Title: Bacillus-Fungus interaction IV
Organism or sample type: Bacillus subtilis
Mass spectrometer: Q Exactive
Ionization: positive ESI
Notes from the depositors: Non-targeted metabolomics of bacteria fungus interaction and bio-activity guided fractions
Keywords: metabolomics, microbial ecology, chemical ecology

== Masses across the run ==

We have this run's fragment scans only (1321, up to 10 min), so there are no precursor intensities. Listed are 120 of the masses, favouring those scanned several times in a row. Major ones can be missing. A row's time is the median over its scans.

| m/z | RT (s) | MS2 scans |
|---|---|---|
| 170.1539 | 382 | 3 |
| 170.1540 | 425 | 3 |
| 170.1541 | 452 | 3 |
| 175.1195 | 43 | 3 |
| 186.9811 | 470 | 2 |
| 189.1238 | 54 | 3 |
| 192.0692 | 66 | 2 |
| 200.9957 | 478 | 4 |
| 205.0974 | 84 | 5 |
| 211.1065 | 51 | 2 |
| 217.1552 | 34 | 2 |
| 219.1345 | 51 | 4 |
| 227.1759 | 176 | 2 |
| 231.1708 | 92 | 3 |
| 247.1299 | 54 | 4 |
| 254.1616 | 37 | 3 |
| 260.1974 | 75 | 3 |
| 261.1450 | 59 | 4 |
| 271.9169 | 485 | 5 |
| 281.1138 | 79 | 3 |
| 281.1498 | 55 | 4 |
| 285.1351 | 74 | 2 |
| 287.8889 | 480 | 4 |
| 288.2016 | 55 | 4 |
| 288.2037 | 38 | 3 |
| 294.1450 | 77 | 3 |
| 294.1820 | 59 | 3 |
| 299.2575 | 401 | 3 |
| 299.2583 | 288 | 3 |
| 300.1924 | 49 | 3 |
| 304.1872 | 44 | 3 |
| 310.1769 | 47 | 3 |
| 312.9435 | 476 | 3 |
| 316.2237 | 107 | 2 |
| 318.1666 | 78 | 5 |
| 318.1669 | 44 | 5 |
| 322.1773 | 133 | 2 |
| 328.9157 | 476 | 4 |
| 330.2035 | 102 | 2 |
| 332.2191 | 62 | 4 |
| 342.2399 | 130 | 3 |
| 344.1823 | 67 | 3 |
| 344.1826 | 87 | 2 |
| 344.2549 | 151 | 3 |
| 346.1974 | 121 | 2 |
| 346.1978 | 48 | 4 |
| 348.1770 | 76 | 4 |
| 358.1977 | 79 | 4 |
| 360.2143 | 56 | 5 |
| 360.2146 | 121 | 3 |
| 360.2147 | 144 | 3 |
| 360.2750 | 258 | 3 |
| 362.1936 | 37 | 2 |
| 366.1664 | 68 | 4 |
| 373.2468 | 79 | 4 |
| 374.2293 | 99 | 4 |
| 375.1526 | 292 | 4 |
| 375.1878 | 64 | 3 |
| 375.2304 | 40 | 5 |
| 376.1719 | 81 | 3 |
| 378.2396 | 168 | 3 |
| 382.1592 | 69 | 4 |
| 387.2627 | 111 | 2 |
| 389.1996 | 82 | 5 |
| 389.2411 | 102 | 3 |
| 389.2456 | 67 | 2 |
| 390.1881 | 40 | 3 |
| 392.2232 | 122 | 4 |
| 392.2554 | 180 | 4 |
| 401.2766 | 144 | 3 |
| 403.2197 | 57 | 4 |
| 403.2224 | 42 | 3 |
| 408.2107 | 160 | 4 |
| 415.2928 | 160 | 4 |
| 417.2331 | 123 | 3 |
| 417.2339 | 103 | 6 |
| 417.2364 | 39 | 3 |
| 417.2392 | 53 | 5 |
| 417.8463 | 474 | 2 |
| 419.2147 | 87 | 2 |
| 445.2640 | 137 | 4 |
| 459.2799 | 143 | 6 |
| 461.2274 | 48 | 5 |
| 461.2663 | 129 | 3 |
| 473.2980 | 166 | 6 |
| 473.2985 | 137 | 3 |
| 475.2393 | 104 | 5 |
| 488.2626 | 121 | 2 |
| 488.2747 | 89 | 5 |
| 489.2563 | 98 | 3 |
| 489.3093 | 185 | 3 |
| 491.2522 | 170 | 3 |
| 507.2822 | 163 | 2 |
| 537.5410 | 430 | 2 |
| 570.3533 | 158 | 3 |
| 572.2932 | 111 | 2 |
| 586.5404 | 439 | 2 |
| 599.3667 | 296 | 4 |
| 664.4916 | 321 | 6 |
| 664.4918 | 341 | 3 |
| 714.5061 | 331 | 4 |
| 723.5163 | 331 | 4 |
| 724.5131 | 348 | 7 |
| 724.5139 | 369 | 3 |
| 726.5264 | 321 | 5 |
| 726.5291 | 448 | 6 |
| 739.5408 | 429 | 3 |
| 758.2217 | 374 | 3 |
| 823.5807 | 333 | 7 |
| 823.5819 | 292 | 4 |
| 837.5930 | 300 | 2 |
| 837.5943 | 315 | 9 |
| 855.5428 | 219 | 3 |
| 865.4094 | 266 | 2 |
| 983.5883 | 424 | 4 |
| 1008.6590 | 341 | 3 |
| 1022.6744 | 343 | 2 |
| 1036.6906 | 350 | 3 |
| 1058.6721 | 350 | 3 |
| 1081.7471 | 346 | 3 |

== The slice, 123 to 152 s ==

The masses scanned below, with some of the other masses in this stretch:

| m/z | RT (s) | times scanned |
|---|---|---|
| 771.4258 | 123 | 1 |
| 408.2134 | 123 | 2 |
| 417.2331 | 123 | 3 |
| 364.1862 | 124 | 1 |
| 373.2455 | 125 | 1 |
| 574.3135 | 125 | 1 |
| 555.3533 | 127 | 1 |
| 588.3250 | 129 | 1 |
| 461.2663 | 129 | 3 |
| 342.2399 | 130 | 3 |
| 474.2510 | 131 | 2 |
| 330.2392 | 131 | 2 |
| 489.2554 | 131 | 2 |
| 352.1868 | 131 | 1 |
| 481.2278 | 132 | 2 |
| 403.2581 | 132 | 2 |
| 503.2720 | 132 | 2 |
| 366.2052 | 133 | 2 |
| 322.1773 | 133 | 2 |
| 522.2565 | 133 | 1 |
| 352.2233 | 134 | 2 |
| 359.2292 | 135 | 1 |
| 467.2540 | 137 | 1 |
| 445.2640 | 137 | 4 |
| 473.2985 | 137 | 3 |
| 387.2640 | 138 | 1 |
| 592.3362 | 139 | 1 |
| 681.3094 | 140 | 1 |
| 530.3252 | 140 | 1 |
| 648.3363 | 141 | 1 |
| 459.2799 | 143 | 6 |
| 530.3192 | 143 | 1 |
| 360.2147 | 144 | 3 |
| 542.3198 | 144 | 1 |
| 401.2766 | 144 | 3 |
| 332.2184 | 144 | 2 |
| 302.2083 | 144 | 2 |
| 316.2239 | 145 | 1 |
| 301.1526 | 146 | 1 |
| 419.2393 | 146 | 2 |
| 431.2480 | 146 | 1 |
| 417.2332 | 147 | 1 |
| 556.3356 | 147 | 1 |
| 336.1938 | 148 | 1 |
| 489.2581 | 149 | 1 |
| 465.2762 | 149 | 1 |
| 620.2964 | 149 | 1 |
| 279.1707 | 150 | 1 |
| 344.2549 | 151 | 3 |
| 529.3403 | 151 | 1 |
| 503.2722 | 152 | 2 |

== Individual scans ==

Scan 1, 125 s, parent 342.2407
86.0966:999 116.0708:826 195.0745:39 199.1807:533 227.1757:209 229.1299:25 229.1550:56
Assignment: Tentatively Ile-Ile-Pro, CCC(C)C(N)C(=O)NC(C(=O)N1CCCC1C(=O)O)C(C)CC or a related isomer (C17H31N3O4, [M+H]+).
Annotated peaks:
- m/z 86.0966 C5H12N+
- m/z 116.0708 C5H10NO2+
- m/z 199.1807 C11H23N2O+
- m/z 227.1757 C12H23N2O2+
- m/z 229.1550 C11H21N2O3+
Structure candidates for C17H31N3O4 [M+H]+, most likely first:
- Ile-Ile-Pro, CCC(C)C(N)C(=O)NC(C(=O)N1CCCC1C(=O)O)C(C)CC, p=25%
- Ile-Leu-Pro, CCC(C)C(N)C(=O)NC(CC(C)C)C(=O)N1CCCC1C(=O)O, p=8%
- Leu-Ile-Pro, CCC(C)C(NC(=O)C(N)CC(C)C)C(=O)N1CCCC1C(=O)O, p=5%
- Leu-Leu-Pro, CC(C)CC(N)C(=O)NC(CC(C)C)C(=O)N1CCCC1C(=O)O, p=5%
- other, p=57%

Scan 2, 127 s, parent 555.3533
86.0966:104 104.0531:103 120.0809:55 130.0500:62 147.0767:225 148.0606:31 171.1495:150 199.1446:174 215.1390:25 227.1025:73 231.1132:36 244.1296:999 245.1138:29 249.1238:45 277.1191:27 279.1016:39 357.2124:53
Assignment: By mass alone: 130.0500 C5H8NO3+, 120.0809 C8H10N+, 86.0966 C5H12N+. No formula scored well. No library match.

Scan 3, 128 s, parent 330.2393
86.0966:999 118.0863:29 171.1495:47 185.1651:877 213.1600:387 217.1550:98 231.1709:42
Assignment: Tentatively Ile-Val-Val, CCC(C)C(N)C(=O)NC(C(=O)NC(C(=O)O)C(C)C)C(C)C or a related isomer (C16H31N3O4, [M+H]+).
Annotated peaks:
- m/z 86.0966 C5H12N+
- m/z 171.1495 C9H19N2O+
- m/z 185.1651 C10H21N2O+
- m/z 213.1600 C11H21N2O2+
- m/z 217.1550 C10H21N2O3+
- m/z 231.1709 C11H23N2O3+ (C5H9NO lost)
Structure candidates for C16H31N3O4 [M+H]+, most likely first:
- Ile-Val-Val, CCC(C)C(N)C(=O)NC(C(=O)NC(C(=O)O)C(C)C)C(C)C, p=22%
- Leu-Val-Val, CC(C)CC(N)C(=O)NC(C(=O)NC(C(=O)O)C(C)C)C(C)C, p=19%
- Val-Leu-Val, CC(C)CC(NC(=O)C(N)C(C)C)C(=O)NC(C(=O)O)C(C)C, p=3%
- other, p=56%

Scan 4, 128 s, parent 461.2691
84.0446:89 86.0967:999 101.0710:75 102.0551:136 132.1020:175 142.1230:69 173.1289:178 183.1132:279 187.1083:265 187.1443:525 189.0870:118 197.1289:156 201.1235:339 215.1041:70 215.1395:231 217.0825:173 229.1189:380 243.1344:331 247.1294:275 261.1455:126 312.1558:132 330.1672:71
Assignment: By mass alone: 102.0551 C4H8NO2+, 101.0710 C4H9N2O+, 86.0967 C5H12N+, 84.0446 C4H6NO+. Commonly read as 86.0967 (leucine or isoleucine immonium), though other structures fit. Candidate ion formulas, none certain: C22H41N2O6S+, score 0.14. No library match.

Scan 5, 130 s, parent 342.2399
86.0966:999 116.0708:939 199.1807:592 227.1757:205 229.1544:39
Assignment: Tentatively Ile-Ile-Pro, CCC(C)C(N)C(=O)NC(C(=O)N1CCCC1C(=O)O)C(C)CC or a related isomer (C17H31N3O4, [M+H]+).
Annotated peaks:
- m/z 86.0966 C5H12N+
- m/z 116.0708 C5H10NO2+
- m/z 199.1807 C11H23N2O+
- m/z 227.1757 C12H23N2O2+
Structure candidates for C17H31N3O4 [M+H]+, most likely first:
- Ile-Ile-Pro, CCC(C)C(N)C(=O)NC(C(=O)N1CCCC1C(=O)O)C(C)CC, p=25%
- Ile-Leu-Pro, CCC(C)C(N)C(=O)NC(CC(C)C)C(=O)N1CCCC1C(=O)O, p=8%
- Leu-Ile-Pro, CCC(C)C(NC(=O)C(N)CC(C)C)C(=O)N1CCCC1C(=O)O, p=5%
- Leu-Leu-Pro, CC(C)CC(N)C(=O)NC(CC(C)C)C(=O)N1CCCC1C(=O)O, p=5%
- other, p=57%

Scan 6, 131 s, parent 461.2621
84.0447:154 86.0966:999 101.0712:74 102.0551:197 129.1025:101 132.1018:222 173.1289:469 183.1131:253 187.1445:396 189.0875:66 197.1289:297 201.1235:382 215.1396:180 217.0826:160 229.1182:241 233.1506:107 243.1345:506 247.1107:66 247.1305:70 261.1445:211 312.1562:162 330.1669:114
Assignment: C20H37N4O8+; most likely C20H36N4O8 as [M+H]+. No structure assigned. This scan alone may not settle the call.
Annotated peaks:
- m/z 84.0447 C4H6NO+
- m/z 86.0966 C5H12N+
- m/z 101.0712 C4H9N2O+
- m/z 102.0551 C4H8NO2+
- m/z 129.1025 C6H13N2O+
- m/z 132.1018 C6H14NO2+
- m/z 173.1289 C8H17N2O2+
- m/z 183.1131 C9H15N2O2+
- m/z 187.1445 C9H19N2O2+
- m/z 189.0875 C7H13N2O4+
- m/z 197.1289 C10H17N2O2+
- m/z 201.1235 C9H17N2O3+
- m/z 215.1396 C10H19N2O3+
- m/z 217.0826 C8H13N2O5+
- m/z 229.1182 C10H17N2O4+
- m/z 233.1506 C10H21N2O4+
- m/z 243.1345 C11H19N2O4+
- m/z 247.1305 C10H19N2O5+
- m/z 261.1445 C11H21N2O5+
- m/z 312.1562 C14H22N3O5+
- m/z 330.1669 C14H24N3O6+

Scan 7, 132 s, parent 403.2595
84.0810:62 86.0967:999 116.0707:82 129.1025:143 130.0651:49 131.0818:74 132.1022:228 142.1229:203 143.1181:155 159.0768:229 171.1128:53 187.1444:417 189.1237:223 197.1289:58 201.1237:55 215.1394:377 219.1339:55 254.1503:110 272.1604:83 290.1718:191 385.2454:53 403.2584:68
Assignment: Candidate ion formulas, none certain: C23H35N2O4+, score 0.78. Top candidate: [M+H]+ of C23H34N2O4. Under C23H35N2O4+: fragment formulas: 219.1339 C9H19N2O4+, 215.1394 C10H19N2O3+, 201.1237 C9H17N2O3+, 197.1289 C10H17N2O2+, 189.1237 C8H17N2O3+, 187.1444 C9H19N2O2+, 171.1128 C8H15N2O2+, 159.0768 C6H11N2O3+, 143.1181 C7H15N2O+, 142.1229 C8H16NO+, 132.1022 C6H14NO2+, 131.0818 C5H11N2O2+, 130.0651 C9H8N+, 129.1025 C6H13N2O+, 116.0707 C5H10NO2+, 86.0967 C5H12N+, 84.0810 C5H10N+. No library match.

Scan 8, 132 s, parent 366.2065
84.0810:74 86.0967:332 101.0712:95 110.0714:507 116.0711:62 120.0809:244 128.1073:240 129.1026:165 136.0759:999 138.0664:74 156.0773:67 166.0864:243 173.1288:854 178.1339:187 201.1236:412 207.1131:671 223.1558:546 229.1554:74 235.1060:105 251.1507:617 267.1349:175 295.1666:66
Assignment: By mass alone: 120.0809 C8H10N+, 116.0711 C5H10NO2+, 101.0712 C4H9N2O+, 86.0967 C5H12N+, 84.0810 C5H10N+. Commonly read as 120.0809 (phenylalanine immonium), 86.0967 (leucine or isoleucine immonium), though other structures fit. No formula scored well. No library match.

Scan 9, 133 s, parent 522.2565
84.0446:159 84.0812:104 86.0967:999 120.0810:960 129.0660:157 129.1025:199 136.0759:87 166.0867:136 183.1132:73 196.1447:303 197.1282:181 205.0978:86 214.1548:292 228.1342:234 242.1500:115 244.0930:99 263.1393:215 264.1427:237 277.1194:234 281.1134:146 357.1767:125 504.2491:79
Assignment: By mass alone: 120.0810 C8H10N+, 86.0967 C5H12N+, 84.0812 C5H10N+, 84.0446 C4H6NO+. Commonly read as 120.0810 (phenylalanine immonium), 86.0967 (leucine or isoleucine immonium), 84.0446 (glutamate or glutamine fragment), though other structures fit. No formula scored well. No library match.

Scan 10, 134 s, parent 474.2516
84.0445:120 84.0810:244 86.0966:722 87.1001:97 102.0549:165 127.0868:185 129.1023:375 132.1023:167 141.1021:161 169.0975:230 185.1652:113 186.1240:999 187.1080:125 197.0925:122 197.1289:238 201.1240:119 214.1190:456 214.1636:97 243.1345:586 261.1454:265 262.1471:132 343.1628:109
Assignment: By mass alone: 102.0549 C4H8NO2+, 86.0966 C5H12N+, 84.0810 C5H10N+, 84.0445 C4H6NO+. Commonly read as 86.0966 (leucine or isoleucine immonium), 84.0810 (lysine or pipecolate immonium), though other structures fit. No formula scored well. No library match.

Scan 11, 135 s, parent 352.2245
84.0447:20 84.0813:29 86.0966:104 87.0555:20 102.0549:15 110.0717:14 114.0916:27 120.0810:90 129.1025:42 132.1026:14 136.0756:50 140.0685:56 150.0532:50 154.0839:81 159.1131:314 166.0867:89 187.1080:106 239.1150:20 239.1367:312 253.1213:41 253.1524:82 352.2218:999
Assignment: Appears at about the same time as scan 3, and together they fit one molecule, C16H31N3O4, as [M+H]+ there and [M+Na]+ here. So this ion is probably C16H31N3NaO4+.
Annotated peaks:
- m/z 84.0447 C4H6NO+
- m/z 84.0813 C5H10N+
- m/z 86.0966 C5H12N+
- m/z 87.0555 C3H7N2O+
- m/z 102.0549 C4H8NO2+
- m/z 110.0717 C5H8N3+
- m/z 114.0916 C6H12NO+
- m/z 120.0810 C8H10N+
- m/z 129.1025 C6H13N2O+
- m/z 132.1026 C6H14NO2+
- m/z 136.0756 C8H10NO+
- m/z 140.0685 C5H11NNaO2+
- m/z 150.0532 C6H9NNaO2+
- m/z 154.0839 C6H13NNaO2+
- m/z 159.1131 C7H15N2O2+
- m/z 166.0867 C9H12NO2+
- m/z 187.1080 C8H15N2O3+
- m/z 239.1367 C10H20N2NaO3+
- m/z 253.1524 C11H22N2NaO3+ (C5H9NO lost)
- m/z 352.2218 C16H31N3NaO4+ precursor
Structure candidates for C16H31N3O4 [M+Na]+, most likely first:
- Val-Val-Ile, CCC(C)C(NC(=O)C(NC(=O)C(N)C(C)C)C(C)C)C(=O)O, p=10%
- Val-Val-Leu, CC(C)CC(NC(=O)C(NC(=O)C(N)C(C)C)C(C)C)C(=O)O, p=3%
- other, p=87%

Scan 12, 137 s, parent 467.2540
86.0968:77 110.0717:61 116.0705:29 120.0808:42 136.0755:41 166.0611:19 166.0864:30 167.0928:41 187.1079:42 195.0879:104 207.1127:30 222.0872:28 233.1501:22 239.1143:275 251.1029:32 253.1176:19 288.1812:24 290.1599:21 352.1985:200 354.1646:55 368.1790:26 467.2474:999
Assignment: By mass alone: 120.0808 C8H10N+, 116.0705 C5H10NO2+, 86.0968 C5H12N+. Commonly read as 120.0808 (phenylalanine immonium), 86.0968 (leucine or isoleucine immonium), though other structures fit. No formula scored well. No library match.

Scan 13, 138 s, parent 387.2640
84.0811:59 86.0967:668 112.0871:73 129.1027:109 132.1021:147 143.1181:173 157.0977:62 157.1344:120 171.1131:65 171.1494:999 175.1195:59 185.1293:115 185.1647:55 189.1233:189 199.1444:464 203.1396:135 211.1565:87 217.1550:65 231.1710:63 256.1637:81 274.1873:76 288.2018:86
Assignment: Candidate ion formulas, none certain: C23H35N2O3+, score 0.57. Top candidate: [M+H]+ of C23H34N2O3. Under C23H35N2O3+: assigned product ions: 231.1710 C11H23N2O3+, 217.1550 C10H21N2O3+, 203.1396 C9H19N2O3+, 199.1444 C10H19N2O2+, 189.1233 C8H17N2O3+, 185.1647 C10H21N2O+, 185.1293 C9H17N2O2+, 171.1494 C9H19N2O+, 171.1131 C8H15N2O2+, 157.1344 C8H17N2O+, 157.0977 C7H13N2O2+, 143.1181 C7H15N2O+, 132.1021 C6H14NO2+, 129.1027 C6H13N2O+, 86.0967 C5H12N+, 84.0811 C5H10N+. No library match.

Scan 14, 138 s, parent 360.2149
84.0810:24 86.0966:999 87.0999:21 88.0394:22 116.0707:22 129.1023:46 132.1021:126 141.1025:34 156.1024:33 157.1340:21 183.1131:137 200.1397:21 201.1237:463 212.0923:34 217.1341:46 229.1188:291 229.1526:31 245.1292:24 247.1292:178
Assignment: C16H30N3O6+; most likely C16H29N3O6 as [M+H]+. No structure assigned.
Annotated peaks:
- m/z 86.0966 C5H12N+
- m/z 129.1023 C6H13N2O+
- m/z 132.1021 C6H14NO2+
- m/z 183.1131 C9H15N2O2+
- m/z 201.1237 C9H17N2O3+
- m/z 217.1341 C13H17N2O+
- m/z 229.1188 C10H17N2O4+
- m/z 247.1292 C10H19N2O5+
Structure candidates for C16H29N3O6 [M+H]+, most likely first:
- Ile-Asp-Ile, CCC(C)C(N)C(=O)NC(CC(=O)O)C(=O)NC(C(=O)O)C(C)CC, p=13%
- Leu-Asp-Ile, CCC(C)C(NC(=O)C(CC(=O)O)NC(=O)C(N)CC(C)C)C(=O)O, p=8%
- Ile-Asp-Leu, CCC(C)C(N)C(=O)NC(CC(=O)O)C(=O)NC(CC(C)C)C(=O)O, p=6%
- Leu-Asp-Leu, CC(C)CC(N)C(=O)NC(CC(=O)O)C(=O)NC(CC(C)C)C(=O)O, p=6%
- other, p=67%

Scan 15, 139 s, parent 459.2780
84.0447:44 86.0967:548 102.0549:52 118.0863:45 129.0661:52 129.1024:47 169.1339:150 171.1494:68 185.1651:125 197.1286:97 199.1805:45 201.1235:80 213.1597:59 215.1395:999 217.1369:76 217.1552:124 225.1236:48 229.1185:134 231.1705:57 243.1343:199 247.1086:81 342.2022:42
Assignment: C21H39N4O7+; most likely C21H38N4O7 as [M+H]+. No structure assigned.
Annotated peaks:
- m/z 84.0447 C4H6NO+
- m/z 86.0967 C5H12N+
- m/z 102.0549 C4H8NO2+
- m/z 118.0863 C5H12NO2+
- m/z 129.0661 C5H9N2O2+
- m/z 129.1024 C6H13N2O+
- m/z 169.1339 C9H17N2O+
- m/z 171.1494 C9H19N2O+
- m/z 185.1651 C10H21N2O+
- m/z 197.1286 C10H17N2O2+
- m/z 199.1805 C11H23N2O+
- m/z 201.1235 C9H17N2O3+
- m/z 213.1597 C11H21N2O2+
- m/z 215.1395 C10H19N2O3+
- m/z 217.1552 C10H21N2O3+
- m/z 225.1236 C11H17N2O3+
- m/z 229.1185 C10H17N2O4+
- m/z 231.1705 C11H23N2O3+
- m/z 243.1343 C11H19N2O4+
- m/z 247.1086 C13H15N2O3+
- m/z 342.2022 C16H28N3O5+

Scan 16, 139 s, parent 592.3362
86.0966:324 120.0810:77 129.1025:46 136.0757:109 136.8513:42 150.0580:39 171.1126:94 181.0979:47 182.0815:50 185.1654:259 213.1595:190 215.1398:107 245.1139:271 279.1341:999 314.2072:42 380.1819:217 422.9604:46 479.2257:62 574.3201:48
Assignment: By mass alone: 120.0810 C8H10N+, 86.0966 C5H12N+. Commonly read as 86.0966 (leucine or isoleucine immonium), though other structures fit. No formula scored well. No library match.

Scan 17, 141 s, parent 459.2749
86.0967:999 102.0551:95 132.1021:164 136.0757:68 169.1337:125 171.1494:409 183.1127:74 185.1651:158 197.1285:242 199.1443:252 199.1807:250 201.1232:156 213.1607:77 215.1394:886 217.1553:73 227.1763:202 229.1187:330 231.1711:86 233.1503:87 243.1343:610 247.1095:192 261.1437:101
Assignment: By mass alone: 102.0551 C4H8NO2+, 86.0967 C5H12N+. Commonly read as 86.0967 (leucine or isoleucine immonium), though other structures fit. No formula scored well. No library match.

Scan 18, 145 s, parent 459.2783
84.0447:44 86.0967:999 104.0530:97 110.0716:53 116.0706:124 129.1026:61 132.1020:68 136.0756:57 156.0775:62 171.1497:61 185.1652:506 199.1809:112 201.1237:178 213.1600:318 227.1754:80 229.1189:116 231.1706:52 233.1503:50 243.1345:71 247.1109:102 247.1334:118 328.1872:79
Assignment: Best ion formula, uncertain: C21H39N4O7+. This scan alone may not settle the call.
Annotated peaks:
- m/z 84.0447 C4H6NO+
- m/z 86.0967 C5H12N+
- m/z 110.0716 C5H8N3+
- m/z 116.0706 C5H10NO2+
- m/z 129.1026 C6H13N2O+
- m/z 132.1020 C6H14NO2+
- m/z 136.0756 C8H10NO+
- m/z 156.0775 C6H10N3O2+
- m/z 171.1497 C9H19N2O+
- m/z 185.1652 C10H21N2O+
- m/z 199.1809 C11H23N2O+
- m/z 201.1237 C9H17N2O3+
- m/z 213.1600 C11H21N2O2+
- m/z 227.1754 C12H23N2O2+
- m/z 229.1189 C10H17N2O4+
- m/z 231.1706 C11H23N2O3+
- m/z 233.1503 C10H21N2O4+
- m/z 243.1345 C11H19N2O4+
- m/z 247.1334 C15H19O3+
- m/z 328.1872 C15H26N3O5+

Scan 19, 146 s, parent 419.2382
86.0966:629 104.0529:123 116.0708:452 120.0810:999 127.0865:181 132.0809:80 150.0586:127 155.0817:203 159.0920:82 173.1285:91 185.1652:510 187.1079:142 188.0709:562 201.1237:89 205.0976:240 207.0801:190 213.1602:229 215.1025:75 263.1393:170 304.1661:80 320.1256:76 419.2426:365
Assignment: By mass alone: 132.0809 C9H10N+, 120.0810 C8H10N+, 116.0708 C5H10NO2+, 86.0966 C5H12N+. Commonly read as 120.0810 (phenylalanine immonium), 86.0966 (leucine or isoleucine immonium), though other structures fit. Candidate ion formulas, none certain: C23H35N2O3S+, score 0.09. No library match.

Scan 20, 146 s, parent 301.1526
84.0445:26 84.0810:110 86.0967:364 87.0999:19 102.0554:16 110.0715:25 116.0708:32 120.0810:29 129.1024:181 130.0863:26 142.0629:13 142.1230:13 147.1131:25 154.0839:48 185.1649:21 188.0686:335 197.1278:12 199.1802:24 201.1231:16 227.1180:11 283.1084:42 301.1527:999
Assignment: C15H22N2NaO3+; most likely C15H22N2O3 as [M+Na]+. No structure assigned. Likely class: Carboxylic acids and derivatives.
Annotated peaks:
- m/z 84.0445 C4H6NO+
- m/z 84.0810 C5H10N+
- m/z 86.0967 C5H12N+
- m/z 102.0554 C4H8NO2+
- m/z 116.0708 C5H10NO2+
- m/z 120.0810 C8H10N+
- m/z 129.1024 C6H13N2O+
- m/z 130.0863 C6H12NO2+
- m/z 147.1131 C6H15N2O2+
- m/z 154.0839 C6H13NNaO2+
- m/z 188.0686 C9H11NNaO2+
- m/z 201.1231 C9H17N2O3+
- m/z 301.1527 C15H22N2NaO3+ precursor

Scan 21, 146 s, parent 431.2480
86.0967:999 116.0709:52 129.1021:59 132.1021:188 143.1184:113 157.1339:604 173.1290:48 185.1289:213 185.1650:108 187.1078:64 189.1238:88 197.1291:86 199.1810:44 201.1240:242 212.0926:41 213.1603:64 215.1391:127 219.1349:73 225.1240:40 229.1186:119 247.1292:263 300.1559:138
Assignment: C19H35N4O7+; most likely C19H34N4O7 as [M+H]+. No structure assigned. This scan alone may not settle the call.
Annotated peaks:
- m/z 86.0967 C5H12N+
- m/z 116.0709 C5H10NO2+
- m/z 129.1021 C6H13N2O+
- m/z 132.1021 C6H14NO2+
- m/z 143.1184 C7H15N2O+
- m/z 157.1339 C8H17N2O+
- m/z 173.1290 C8H17N2O2+
- m/z 185.1289 C9H17N2O2+
- m/z 185.1650 C10H21N2O+
- m/z 187.1078 C8H15N2O3+
- m/z 189.1238 C8H17N2O3+
- m/z 197.1291 C10H17N2O2+
- m/z 199.1810 C11H23N2O+
- m/z 201.1240 C9H17N2O3+
- m/z 212.0926 C10H14NO4+
- m/z 213.1603 C11H21N2O2+
- m/z 215.1391 C10H19N2O3+
- m/z 219.1349 C9H19N2O4+
- m/z 229.1186 C10H17N2O4+
- m/z 247.1292 C10H19N2O5+
- m/z 300.1559 C13H22N3O5+

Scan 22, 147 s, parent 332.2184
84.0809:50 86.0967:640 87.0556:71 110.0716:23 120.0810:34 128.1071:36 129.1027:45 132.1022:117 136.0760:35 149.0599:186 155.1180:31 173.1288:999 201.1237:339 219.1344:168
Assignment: C15H30N3O5+; most likely C15H29N3O5 as [M+H]+. No structure assigned.
Annotated peaks:
- m/z 84.0809 C5H10N+
- m/z 86.0967 C5H12N+
- m/z 87.0556 C3H7N2O+
- m/z 129.1027 C6H13N2O+
- m/z 132.1022 C6H14NO2+
- m/z 149.0599 C9H9O2+
- m/z 173.1288 C8H17N2O2+
- m/z 201.1237 C9H17N2O3+
- m/z 219.1344 C9H19N2O4+
Structure candidates for C15H29N3O5 [M+H]+, most likely first:
- Ile-Ser-Ile, CCC(C)C(N)C(=O)NC(CO)C(=O)NC(C(=O)O)C(C)CC, p=11%
- Leu-Ser-Leu, CC(C)CC(N)C(=O)NC(CO)C(=O)NC(CC(C)C)C(=O)O, p=6%
- Ile-Ser-Leu, CCC(C)C(N)C(=O)NC(CO)C(=O)NC(CC(C)C)C(=O)O, p=4%
- Leu-Ser-Ile, CCC(C)C(NC(=O)C(CO)NC(=O)C(N)CC(C)C)C(=O)O, p=4%
- other, p=75%

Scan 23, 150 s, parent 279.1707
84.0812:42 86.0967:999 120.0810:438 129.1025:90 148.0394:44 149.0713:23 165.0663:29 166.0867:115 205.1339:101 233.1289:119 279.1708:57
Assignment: Appears at about the same time as scan 20, and together they fit one molecule, C15H22N2O3, as [M+Na]+ there and [M+H]+ here. Tentatively H-Leu-Phe-OH, CC(C)CC(N)C(=O)NC(Cc1ccccc1)C(=O)O or a related isomer (C15H22N2O3, [M+H]+). Likely class: Carboxylic acids and derivatives.
Annotated peaks:
- m/z 84.0812 C5H10N+
- m/z 86.0967 C5H12N+
- m/z 120.0810 C8H10N+
- m/z 129.1025 C6H13N2O+
- m/z 148.0394 C8H6NO2+
- m/z 166.0867 C9H12NO2+
- m/z 205.1339 C12H17N2O+ (C3H6O2 lost)
- m/z 233.1289 C13H17N2O2+ (C2H6O lost)
- m/z 279.1708 C15H23N2O3+ precursor

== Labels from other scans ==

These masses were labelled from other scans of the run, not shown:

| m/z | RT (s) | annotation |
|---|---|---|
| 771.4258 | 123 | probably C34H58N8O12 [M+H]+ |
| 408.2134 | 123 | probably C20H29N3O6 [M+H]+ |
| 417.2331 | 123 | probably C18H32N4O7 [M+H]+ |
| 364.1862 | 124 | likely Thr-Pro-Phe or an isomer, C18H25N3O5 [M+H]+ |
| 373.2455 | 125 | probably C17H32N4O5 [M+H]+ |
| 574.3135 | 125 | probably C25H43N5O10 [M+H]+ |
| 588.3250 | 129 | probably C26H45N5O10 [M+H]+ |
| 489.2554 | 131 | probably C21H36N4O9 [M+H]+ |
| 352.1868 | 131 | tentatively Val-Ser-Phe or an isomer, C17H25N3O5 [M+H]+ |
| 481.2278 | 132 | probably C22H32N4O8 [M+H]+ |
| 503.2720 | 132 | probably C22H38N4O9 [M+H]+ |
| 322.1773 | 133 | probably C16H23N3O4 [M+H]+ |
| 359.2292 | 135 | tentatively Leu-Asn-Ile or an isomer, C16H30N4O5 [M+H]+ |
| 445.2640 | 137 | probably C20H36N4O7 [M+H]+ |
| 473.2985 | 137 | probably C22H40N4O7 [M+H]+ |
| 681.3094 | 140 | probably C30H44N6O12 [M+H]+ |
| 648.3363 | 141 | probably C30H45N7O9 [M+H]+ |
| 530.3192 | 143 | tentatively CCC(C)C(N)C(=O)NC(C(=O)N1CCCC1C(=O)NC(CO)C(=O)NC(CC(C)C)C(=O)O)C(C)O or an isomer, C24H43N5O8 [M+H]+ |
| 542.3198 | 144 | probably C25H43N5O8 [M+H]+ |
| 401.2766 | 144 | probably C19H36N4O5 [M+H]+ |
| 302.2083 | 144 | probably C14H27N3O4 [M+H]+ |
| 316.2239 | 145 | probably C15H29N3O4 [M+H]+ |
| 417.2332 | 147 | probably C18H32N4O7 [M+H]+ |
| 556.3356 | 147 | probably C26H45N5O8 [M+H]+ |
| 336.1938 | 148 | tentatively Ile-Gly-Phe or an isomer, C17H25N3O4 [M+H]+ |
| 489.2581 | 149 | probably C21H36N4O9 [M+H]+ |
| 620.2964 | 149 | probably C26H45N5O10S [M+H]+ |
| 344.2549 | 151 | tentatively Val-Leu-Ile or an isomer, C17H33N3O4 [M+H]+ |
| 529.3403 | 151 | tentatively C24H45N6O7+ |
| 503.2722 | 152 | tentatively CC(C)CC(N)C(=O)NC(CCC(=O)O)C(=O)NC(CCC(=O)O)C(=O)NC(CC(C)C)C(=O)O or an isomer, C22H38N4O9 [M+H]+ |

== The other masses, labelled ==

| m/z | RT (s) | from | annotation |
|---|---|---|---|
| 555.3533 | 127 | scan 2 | unassigned |
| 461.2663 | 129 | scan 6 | probably C20H36N4O8 [M+H]+ |
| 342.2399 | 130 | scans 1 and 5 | tentatively Ile-Ile-Pro or an isomer, C17H31N3O4 [M+H]+ |
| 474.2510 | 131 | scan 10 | unassigned |
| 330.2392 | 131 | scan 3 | tentatively Ile-Val-Val or an isomer, C16H31N3O4 [M+H]+ |
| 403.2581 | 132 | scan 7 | unassigned |
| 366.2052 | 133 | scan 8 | unassigned |
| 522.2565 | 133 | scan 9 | unassigned |
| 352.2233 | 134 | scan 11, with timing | probably [M+Na]+ of the molecule that gives 330.2392 (tentatively Ile-Val-Val or an isomer) |
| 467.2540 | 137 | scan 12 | unassigned |
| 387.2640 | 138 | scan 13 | unassigned |
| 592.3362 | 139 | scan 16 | unassigned |
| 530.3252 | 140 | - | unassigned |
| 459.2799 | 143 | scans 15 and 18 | probably C21H38N4O7 [M+H]+ |
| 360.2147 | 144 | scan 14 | probably C16H29N3O6 [M+H]+ |
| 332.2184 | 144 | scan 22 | probably C15H29N3O5 [M+H]+ |
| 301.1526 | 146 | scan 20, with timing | probably [M+Na]+ of the molecule that gives 279.1707 (tentatively H-Leu-Phe-OH or an isomer) |
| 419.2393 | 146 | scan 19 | unassigned |
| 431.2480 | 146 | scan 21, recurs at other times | probably C19H34N4O7 [M+H]+ (perhaps background, or a peak's tail) |
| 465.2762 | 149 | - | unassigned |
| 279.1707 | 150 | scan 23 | tentatively H-Leu-Phe-OH or an isomer, C15H22N2O3 [M+H]+ |

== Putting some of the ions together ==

- At 131 s, 2 masses probably come from one molecule, tentatively Ile-Val-Val or an isomer (C16H31N3O4): 330.2392 [M+H]+ and 352.2233 [M+Na]+.
- At 150 s, 2 masses probably come from one molecule, tentatively H-Leu-Phe-OH or an isomer (C15H22N2O3): 279.1707 [M+H]+ and 301.1526 [M+Na]+.